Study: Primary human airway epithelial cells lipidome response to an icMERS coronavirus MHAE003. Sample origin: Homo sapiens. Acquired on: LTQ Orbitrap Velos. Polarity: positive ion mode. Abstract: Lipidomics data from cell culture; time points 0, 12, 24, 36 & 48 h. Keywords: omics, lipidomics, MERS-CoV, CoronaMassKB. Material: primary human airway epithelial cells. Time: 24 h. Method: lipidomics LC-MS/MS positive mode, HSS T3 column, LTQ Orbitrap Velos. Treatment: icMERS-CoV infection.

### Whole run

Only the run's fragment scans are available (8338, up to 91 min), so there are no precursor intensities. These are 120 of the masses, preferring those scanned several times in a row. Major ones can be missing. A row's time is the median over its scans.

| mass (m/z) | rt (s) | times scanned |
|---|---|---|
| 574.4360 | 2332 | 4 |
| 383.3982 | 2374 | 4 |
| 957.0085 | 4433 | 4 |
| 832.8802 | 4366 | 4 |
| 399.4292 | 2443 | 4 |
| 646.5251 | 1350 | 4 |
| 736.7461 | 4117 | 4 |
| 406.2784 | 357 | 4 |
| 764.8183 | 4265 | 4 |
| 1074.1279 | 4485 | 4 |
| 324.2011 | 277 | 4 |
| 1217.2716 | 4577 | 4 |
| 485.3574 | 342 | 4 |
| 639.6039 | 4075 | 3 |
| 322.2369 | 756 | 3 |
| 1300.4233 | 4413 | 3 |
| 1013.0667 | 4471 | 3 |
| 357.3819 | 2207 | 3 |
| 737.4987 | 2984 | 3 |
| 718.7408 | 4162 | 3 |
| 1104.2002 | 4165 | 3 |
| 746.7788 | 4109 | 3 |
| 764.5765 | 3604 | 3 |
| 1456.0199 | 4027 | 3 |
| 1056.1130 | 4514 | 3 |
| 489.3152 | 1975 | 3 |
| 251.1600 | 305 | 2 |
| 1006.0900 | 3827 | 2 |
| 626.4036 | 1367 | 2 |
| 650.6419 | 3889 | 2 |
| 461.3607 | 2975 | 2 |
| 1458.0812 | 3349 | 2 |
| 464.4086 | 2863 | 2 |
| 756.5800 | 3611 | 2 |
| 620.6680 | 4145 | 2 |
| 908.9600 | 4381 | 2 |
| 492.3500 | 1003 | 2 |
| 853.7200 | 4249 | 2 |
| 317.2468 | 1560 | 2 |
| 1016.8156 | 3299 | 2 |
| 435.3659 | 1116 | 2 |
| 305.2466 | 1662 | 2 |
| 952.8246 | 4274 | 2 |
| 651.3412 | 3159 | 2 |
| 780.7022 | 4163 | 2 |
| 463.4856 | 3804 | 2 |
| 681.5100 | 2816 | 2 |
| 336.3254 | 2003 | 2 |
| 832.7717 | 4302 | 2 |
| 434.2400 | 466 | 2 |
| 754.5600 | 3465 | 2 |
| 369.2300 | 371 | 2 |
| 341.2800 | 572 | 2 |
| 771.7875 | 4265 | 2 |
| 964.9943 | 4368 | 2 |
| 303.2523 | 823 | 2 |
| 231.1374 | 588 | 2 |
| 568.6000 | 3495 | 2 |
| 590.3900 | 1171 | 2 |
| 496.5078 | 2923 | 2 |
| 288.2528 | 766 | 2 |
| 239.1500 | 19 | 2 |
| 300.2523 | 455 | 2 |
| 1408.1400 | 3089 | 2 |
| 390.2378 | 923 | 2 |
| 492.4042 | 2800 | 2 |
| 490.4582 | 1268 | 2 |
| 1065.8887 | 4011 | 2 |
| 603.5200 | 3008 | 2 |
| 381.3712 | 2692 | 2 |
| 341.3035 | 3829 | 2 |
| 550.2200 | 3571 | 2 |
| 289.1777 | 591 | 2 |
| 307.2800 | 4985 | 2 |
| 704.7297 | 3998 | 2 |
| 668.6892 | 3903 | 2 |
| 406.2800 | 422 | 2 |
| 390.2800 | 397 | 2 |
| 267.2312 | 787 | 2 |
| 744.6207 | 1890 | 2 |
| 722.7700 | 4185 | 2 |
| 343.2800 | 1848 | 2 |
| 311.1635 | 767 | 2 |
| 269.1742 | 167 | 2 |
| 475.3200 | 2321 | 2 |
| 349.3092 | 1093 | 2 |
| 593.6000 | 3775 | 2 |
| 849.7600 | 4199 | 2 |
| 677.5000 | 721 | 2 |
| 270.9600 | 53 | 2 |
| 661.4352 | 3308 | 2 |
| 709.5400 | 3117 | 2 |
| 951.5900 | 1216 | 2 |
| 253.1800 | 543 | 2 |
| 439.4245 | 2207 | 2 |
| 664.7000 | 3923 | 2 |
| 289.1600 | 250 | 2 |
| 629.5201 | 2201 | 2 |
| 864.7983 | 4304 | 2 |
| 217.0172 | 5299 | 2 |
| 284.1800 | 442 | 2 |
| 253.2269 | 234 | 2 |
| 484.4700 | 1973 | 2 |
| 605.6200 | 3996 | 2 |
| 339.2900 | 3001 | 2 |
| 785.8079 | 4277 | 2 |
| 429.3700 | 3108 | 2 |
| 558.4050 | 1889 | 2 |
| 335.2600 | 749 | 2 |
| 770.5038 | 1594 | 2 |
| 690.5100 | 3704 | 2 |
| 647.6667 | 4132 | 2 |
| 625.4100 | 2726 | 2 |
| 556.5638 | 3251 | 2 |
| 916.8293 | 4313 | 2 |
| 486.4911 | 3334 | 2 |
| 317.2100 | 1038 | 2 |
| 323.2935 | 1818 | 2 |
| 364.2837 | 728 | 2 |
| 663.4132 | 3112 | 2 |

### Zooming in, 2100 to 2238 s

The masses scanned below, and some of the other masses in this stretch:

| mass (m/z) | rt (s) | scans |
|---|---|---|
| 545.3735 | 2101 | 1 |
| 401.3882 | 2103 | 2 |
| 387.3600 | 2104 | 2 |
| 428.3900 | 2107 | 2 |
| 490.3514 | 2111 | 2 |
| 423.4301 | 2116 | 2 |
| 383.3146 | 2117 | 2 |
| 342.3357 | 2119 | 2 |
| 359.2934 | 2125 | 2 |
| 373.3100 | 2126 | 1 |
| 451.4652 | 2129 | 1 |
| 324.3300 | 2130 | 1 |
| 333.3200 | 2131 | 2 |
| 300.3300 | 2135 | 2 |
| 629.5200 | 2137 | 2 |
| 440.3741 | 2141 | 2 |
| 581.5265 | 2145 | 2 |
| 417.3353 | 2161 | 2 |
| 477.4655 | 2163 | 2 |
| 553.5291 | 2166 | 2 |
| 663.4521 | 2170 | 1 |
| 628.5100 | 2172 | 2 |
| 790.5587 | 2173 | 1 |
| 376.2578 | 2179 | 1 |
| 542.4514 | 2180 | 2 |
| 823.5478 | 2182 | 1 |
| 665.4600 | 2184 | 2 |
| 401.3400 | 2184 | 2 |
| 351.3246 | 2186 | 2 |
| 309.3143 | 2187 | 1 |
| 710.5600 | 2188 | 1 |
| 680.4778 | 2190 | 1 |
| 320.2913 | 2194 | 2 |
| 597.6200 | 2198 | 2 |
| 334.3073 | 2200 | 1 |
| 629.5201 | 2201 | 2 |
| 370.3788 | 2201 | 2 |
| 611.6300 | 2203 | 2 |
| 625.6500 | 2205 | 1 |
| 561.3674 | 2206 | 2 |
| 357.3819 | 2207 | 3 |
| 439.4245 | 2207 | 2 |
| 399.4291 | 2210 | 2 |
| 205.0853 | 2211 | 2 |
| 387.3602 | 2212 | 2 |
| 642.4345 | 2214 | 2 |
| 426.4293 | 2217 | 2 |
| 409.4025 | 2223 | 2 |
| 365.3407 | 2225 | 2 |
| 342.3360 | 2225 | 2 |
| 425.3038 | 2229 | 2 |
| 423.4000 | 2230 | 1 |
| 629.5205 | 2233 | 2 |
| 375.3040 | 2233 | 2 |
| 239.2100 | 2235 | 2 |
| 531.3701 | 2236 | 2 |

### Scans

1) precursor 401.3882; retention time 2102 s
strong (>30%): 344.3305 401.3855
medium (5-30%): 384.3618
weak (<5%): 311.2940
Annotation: C27H49N2+; most likely C27H48N2 as [M+H]+. No structure assigned.
Peaks:
- 344.3305 = C24H42N+ (loss of C3H7N)
- 384.3618 = C27H46N+ (loss of NH3)
- 401.3855 = precursor

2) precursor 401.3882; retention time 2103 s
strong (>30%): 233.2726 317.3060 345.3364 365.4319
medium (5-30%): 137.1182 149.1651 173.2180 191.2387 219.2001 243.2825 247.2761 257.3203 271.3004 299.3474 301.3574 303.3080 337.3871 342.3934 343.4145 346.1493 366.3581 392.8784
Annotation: Composition C27H49N2+; not identified further. A better scan would help confirm this. Much of the strong signal is not assigned to this ion.

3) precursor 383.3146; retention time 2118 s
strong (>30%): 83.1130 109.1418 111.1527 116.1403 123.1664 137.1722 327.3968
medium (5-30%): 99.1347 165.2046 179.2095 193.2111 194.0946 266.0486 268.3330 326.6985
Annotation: Tentative composition C23H43O4+. A better scan would help confirm this. Much of the strong signal is not assigned to this ion.

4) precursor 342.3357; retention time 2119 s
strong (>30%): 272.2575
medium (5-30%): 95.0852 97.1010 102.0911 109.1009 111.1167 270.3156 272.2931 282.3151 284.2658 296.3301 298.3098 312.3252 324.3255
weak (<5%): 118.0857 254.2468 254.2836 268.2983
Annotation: C21H44NO2+; most likely C21H43NO2 as [M+H]+. No structure assigned.
Peaks:
- 95.0852 = C7H11+
- 97.1010 = C7H13+
- 102.0911 = C5H12NO+
- 109.1009 = C8H13+
- 111.1167 = C8H15+
- 254.2468 = C16H32NO+ (loss of C5H12O)
- 254.2836 = C17H36N+ (loss of C4H8O2)
- 270.3156 = C18H40N+ (loss of C3H4O2)
- 272.2575 = C16H34NO2+ (loss of C5H10)
- 272.2931 = C17H38NO+ (loss of C4H6O)
- 282.3151 = C19H40N+ (loss of C2H4O2)
- 296.3301 = C20H42N+ (loss of CH2O2)
- 298.3098 = C19H40NO+ (loss of C2H4O)
- 312.3252 = C20H42NO+ (loss of CH2O)
- 324.3255 = C21H42NO+ (loss of H2O)

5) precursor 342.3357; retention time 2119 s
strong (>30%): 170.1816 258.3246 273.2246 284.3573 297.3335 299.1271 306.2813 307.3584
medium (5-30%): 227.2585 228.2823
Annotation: Tentative composition C21H44NO2+. Much of the strong signal is not assigned to this ion.

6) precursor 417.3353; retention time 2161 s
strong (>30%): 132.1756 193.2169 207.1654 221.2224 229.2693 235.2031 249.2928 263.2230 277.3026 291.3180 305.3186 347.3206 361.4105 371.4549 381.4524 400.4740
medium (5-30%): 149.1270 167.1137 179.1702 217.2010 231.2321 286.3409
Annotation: Tentative composition C27H45O3+. Much of the strong signal is not assigned to this ion.

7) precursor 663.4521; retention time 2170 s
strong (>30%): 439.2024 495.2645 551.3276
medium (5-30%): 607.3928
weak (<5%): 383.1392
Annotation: Putatively Tris(2,4-di-tert-butylphenyl)phosphate (C42H63O4P, [M+H]+): CC(C)(C)c1ccc(OP(=O)(Oc2ccc(C(C)(C)C)cc2C(C)(C)C)Oc2ccc(C(C)(C)C)cc2C(C)(C)C)c(C(C)(C)C)c1. Belongs to Organic phosphoric acids and derivatives.
Peaks:
- 383.1392 = C22H24O4P+
- 439.2024 = C26H32O4P+
- 495.2645 = C30H40O4P+
- 551.3276 = C34H48O4P+
- 607.3928 = C38H56O4P+ (loss of C4H8)

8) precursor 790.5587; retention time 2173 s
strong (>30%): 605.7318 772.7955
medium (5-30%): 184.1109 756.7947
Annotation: Tentative composition C42H81NO10P+. A better scan would help confirm this. Much of the strong signal is not assigned to this ion.

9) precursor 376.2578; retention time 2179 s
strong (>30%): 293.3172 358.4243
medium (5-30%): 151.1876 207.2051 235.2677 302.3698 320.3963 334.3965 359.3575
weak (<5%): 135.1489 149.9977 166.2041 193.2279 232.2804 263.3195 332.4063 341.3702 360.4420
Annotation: Tentative composition C21H34N3O3+. A better scan would help confirm this.

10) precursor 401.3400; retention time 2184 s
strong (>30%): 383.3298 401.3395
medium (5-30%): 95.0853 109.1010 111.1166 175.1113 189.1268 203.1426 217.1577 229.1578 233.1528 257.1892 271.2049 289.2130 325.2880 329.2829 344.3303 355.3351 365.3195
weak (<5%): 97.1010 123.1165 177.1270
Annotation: Composition C27H45O2+; not identified further. Likely class: Steroids and steroid derivatives.
Peaks:
- 95.0853 = C7H11+
- 97.1010 = C7H13+
- 109.1010 = C8H13+
- 111.1166 = C8H15+
- 123.1165 = C9H15+
- 175.1113 = C12H15O+
- 177.1270 = C12H17O+
- 189.1268 = C13H17O+
- 203.1426 = C14H19O+
- 217.1577 = C15H21O+
- 229.1578 = C16H21O+
- 233.1528 = C15H21O2+
- 257.1892 = C18H25O+
- 271.2049 = C19H27O+
- 325.2880 = C24H37+ (loss of C3H8O2)
- 329.2829 = C23H37O+ (loss of C4H8O)
- 355.3351 = C26H43+ (loss of CH2O2)
- 365.3195 = C27H41+ (loss of 2 H2O)
- 383.3298 = C27H43O+ (loss of H2O)
- 401.3395 = precursor

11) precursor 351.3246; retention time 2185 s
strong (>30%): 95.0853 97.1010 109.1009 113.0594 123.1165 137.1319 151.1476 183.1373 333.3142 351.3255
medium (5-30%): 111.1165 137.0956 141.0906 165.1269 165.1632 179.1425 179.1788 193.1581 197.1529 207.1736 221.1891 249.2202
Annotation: Composition C23H43O2+; not identified further.
Peaks:
- 95.0853 = C7H11+
- 97.1010 = C7H13+
- 109.1009 = C8H13+
- 111.1165 = C8H15+
- 113.0594 = C6H9O2+
- 123.1165 = C9H15+
- 137.0956 = C9H13O+
- 137.1319 = C10H17+
- 141.0906 = C8H13O2+
- 151.1476 = C11H19+
- 165.1269 = C11H17O+
- 165.1632 = C12H21+
- 179.1425 = C12H19O+
- 179.1788 = C13H23+
- 183.1373 = C11H19O2+
- 193.1581 = C13H21O+
- 197.1529 = C12H21O2+
- 207.1736 = C14H23O+
- 221.1891 = C15H25O+
- 249.2202 = C17H29O+
- 333.3142 = C23H41O+ (loss of H2O)
- 351.3255 = precursor

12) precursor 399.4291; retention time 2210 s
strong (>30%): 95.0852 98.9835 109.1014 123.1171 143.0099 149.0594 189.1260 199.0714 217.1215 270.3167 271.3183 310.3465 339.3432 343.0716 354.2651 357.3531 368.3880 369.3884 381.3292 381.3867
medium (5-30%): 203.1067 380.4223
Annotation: Mass differences fit CH5N to 368.3880. Low-mass fragments fit 123.1171 C9H15+, 109.1014 C8H13+, 95.0852 C7H11+.

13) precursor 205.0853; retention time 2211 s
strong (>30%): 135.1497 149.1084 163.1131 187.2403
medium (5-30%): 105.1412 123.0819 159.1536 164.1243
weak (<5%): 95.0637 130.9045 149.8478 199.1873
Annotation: Tentative composition C12H13O3+. A better scan would help confirm this. Much of the strong signal is not assigned to this ion.

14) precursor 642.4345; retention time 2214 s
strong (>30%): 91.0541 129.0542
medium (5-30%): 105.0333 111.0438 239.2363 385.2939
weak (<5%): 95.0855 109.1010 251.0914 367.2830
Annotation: C38H60NO7+; most likely C38H56O7 as [M+NH4]+. No structure assigned.
Peaks:
- 91.0541 = C7H7+
- 95.0855 = C7H11+
- 105.0333 = C7H5O+
- 111.0438 = C6H7O2+
- 129.0542 = C6H9O3+
- 239.2363 = C16H31O+
- 367.2830 = C22H39O4+
- 385.2939 = C22H41O5+

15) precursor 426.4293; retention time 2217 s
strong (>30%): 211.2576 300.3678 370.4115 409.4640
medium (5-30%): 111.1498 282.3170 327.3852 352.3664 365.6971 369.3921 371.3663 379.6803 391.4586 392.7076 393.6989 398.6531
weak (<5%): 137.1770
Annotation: Composition C27H56NO2+; not identified further. A better scan would help confirm this. Much of the strong signal is not assigned to this ion.

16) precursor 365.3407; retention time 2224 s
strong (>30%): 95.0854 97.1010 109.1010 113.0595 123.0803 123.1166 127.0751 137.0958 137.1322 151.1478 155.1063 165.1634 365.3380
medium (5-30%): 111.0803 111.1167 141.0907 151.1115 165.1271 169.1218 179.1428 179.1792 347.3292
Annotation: Composition C24H45O2+; not identified further.
Peaks:
- 95.0854 = C7H11+
- 97.1010 = C7H13+
- 109.1010 = C8H13+
- 111.0803 = C7H11O+
- 111.1167 = C8H15+
- 113.0595 = C6H9O2+
- 123.0803 = C8H11O+
- 123.1166 = C9H15+
- 127.0751 = C7H11O2+
- 137.0958 = C9H13O+
- 137.1322 = C10H17+
- 141.0907 = C8H13O2+
- 151.1115 = C10H15O+
- 151.1478 = C11H19+
- 155.1063 = C9H15O2+
- 165.1271 = C11H17O+
- 165.1634 = C12H21+
- 169.1218 = C10H17O2+
- 179.1428 = C12H19O+
- 179.1792 = C13H23+
- 347.3292 = C24H43O+ (loss of H2O)
- 365.3380 = precursor

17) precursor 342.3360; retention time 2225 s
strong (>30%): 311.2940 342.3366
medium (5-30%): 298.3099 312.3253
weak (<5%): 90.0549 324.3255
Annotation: C21H44NO2+; most likely C21H43NO2 as [M+H]+. No structure assigned. Likely class: Fatty Acyls.
Peaks:
- 90.0549 = C3H8NO2+
- 298.3099 = C19H40NO+ (loss of C2H4O)
- 311.2940 = C20H39O2+ (loss of CH5N)
- 312.3253 = C20H42NO+ (loss of CH2O)
- 324.3255 = C21H42NO+ (loss of H2O)
- 342.3366 = precursor

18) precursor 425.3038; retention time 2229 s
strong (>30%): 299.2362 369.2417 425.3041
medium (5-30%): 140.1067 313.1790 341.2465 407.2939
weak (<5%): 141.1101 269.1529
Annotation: Composition C28H41O3+; not identified further.
Peaks:
- 269.1529 = C18H21O2+
- 299.2362 = C21H31O+
- 313.1790 = C20H25O3+
- 341.2465 = C23H33O2+ (loss of C5H8O)
- 369.2417 = C24H33O3+ (loss of C4H8)
- 407.2939 = C28H39O2+ (loss of H2O)
- 425.3041 = precursor

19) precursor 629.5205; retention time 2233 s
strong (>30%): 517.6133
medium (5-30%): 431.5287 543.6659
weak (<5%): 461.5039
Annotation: Likely inorganic or metal-containing ion. A better scan would help confirm this.

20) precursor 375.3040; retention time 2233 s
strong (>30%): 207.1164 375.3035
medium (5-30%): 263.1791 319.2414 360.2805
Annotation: Tentative composition C28H39+.
Peaks:
- 207.1164 = C16H15+
- 263.1791 = C20H23+
- 319.2414 = C24H31+ (loss of C4H8)
- 375.3035 = precursor

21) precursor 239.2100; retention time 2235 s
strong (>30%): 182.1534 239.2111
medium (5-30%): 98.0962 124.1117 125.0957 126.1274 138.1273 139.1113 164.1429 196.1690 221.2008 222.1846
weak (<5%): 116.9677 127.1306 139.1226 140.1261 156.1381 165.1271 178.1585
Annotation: Composition C14H27N2O+; not identified further.
Peaks:
- 98.0962 = C6H12N+
- 124.1117 = C8H14N+
- 125.0957 = C8H13O+
- 126.1274 = C8H16N+
- 138.1273 = C9H16N+
- 139.1113 = C9H15O+
- 139.1226 = C8H15N2+
- 164.1429 = C11H18N+ (loss of C3H9NO)
- 165.1271 = C11H17O+ (loss of C3H10N2)
- 178.1585 = C12H20N+ (loss of C2H7NO)
- 182.1534 = C11H20NO+ (loss of C3H7N)
- 196.1690 = C12H22NO+ (loss of C2H5N)
- 221.2008 = C14H25N2+ (loss of H2O)
- 222.1846 = C14H24NO+ (loss of NH3)
- 239.2111 = precursor

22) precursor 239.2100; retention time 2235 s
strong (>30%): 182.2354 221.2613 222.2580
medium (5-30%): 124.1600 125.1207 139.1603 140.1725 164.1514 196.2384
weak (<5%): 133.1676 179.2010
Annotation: Composition C14H27N2O+; not identified further. A better scan would help confirm this. Much of the strong signal is not assigned to this ion.

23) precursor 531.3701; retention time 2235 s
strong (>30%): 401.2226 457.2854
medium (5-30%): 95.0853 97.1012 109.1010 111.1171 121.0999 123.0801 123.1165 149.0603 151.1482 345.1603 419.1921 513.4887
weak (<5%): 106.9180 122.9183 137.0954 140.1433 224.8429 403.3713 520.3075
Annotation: Low-mass fragments fit 151.1482 C11H19+, 123.1165 C9H15+, 111.1171 C8H15+, 109.1010 C8H13+, 97.1012 C7H13+, 95.0853 C7H11+.

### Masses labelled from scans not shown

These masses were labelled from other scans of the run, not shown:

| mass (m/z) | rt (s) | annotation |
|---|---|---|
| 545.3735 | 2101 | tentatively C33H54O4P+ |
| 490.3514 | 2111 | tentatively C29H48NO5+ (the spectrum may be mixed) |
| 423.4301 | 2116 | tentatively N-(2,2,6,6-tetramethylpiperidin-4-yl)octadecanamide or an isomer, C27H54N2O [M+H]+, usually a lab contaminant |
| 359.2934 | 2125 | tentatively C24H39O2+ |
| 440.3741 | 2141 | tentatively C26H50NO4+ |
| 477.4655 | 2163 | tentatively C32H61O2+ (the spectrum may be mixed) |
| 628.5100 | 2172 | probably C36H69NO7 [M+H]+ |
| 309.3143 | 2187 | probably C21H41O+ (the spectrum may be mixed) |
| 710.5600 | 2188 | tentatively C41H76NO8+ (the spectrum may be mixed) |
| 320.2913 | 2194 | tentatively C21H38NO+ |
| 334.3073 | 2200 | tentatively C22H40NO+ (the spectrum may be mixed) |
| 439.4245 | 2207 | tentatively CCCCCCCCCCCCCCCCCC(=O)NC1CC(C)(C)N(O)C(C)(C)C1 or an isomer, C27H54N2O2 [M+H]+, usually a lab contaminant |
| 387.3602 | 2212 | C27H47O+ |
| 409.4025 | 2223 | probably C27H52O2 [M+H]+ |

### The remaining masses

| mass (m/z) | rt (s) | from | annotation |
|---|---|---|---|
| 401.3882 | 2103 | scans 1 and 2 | probably C27H48N2 [M+H]+ |
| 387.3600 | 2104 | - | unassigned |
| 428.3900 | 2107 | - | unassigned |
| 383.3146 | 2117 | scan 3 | tentatively C23H43O4+ (the spectrum may be mixed) |
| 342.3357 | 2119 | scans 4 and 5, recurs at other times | probably C21H43NO2 [M+H]+ (perhaps background, or a peak's tail) |
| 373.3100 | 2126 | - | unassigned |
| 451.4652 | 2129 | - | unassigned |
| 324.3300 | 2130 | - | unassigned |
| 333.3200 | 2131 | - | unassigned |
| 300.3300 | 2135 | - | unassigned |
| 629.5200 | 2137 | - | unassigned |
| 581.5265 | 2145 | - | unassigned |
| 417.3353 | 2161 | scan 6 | tentatively C27H45O3+ (the spectrum may be mixed) |
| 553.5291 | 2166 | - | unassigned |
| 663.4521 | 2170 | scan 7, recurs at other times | putatively Tris(2,4-di-tert-butylphenyl)phosphate, C42H63O4P [M+H]+, usually a lab contaminant (perhaps background, or a peak's tail) |
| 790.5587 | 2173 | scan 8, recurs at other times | tentatively C42H81NO10P+ (the spectrum may be mixed) (perhaps background, or a peak's tail) |
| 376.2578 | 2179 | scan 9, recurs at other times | tentatively C21H34N3O3+ (perhaps background, or a peak's tail) |
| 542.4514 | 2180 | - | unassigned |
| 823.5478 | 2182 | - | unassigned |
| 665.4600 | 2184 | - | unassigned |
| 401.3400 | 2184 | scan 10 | C27H45O2+ |
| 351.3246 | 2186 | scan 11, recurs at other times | C23H43O2+ (perhaps background, or a peak's tail) |
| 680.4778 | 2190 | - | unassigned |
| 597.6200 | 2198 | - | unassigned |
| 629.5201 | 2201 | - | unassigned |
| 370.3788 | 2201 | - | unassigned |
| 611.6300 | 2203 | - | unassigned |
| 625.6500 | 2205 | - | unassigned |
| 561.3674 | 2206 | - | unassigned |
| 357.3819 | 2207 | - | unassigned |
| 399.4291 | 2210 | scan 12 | unassigned |
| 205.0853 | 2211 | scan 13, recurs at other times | tentatively C12H13O3+ (the spectrum may be mixed) (perhaps background, or a peak's tail) |
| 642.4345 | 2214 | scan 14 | probably C38H56O7 [M+NH4]+ |
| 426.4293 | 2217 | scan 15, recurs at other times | probably C27H56NO2+ (the spectrum may be mixed) (perhaps background, or a peak's tail) |
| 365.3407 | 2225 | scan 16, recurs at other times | C24H45O2+ (perhaps background, or a peak's tail) |
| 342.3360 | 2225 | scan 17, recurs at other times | probably C21H43NO2 [M+H]+ (perhaps background, or a peak's tail) |
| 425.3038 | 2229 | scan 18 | C28H41O3+ |
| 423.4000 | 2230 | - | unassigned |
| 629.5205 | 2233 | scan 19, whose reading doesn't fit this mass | unassigned |
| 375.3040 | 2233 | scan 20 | tentatively C28H39+ |
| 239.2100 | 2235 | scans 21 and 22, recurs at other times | C14H27N2O+ (perhaps background, or a peak's tail) |
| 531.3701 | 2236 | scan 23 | unassigned |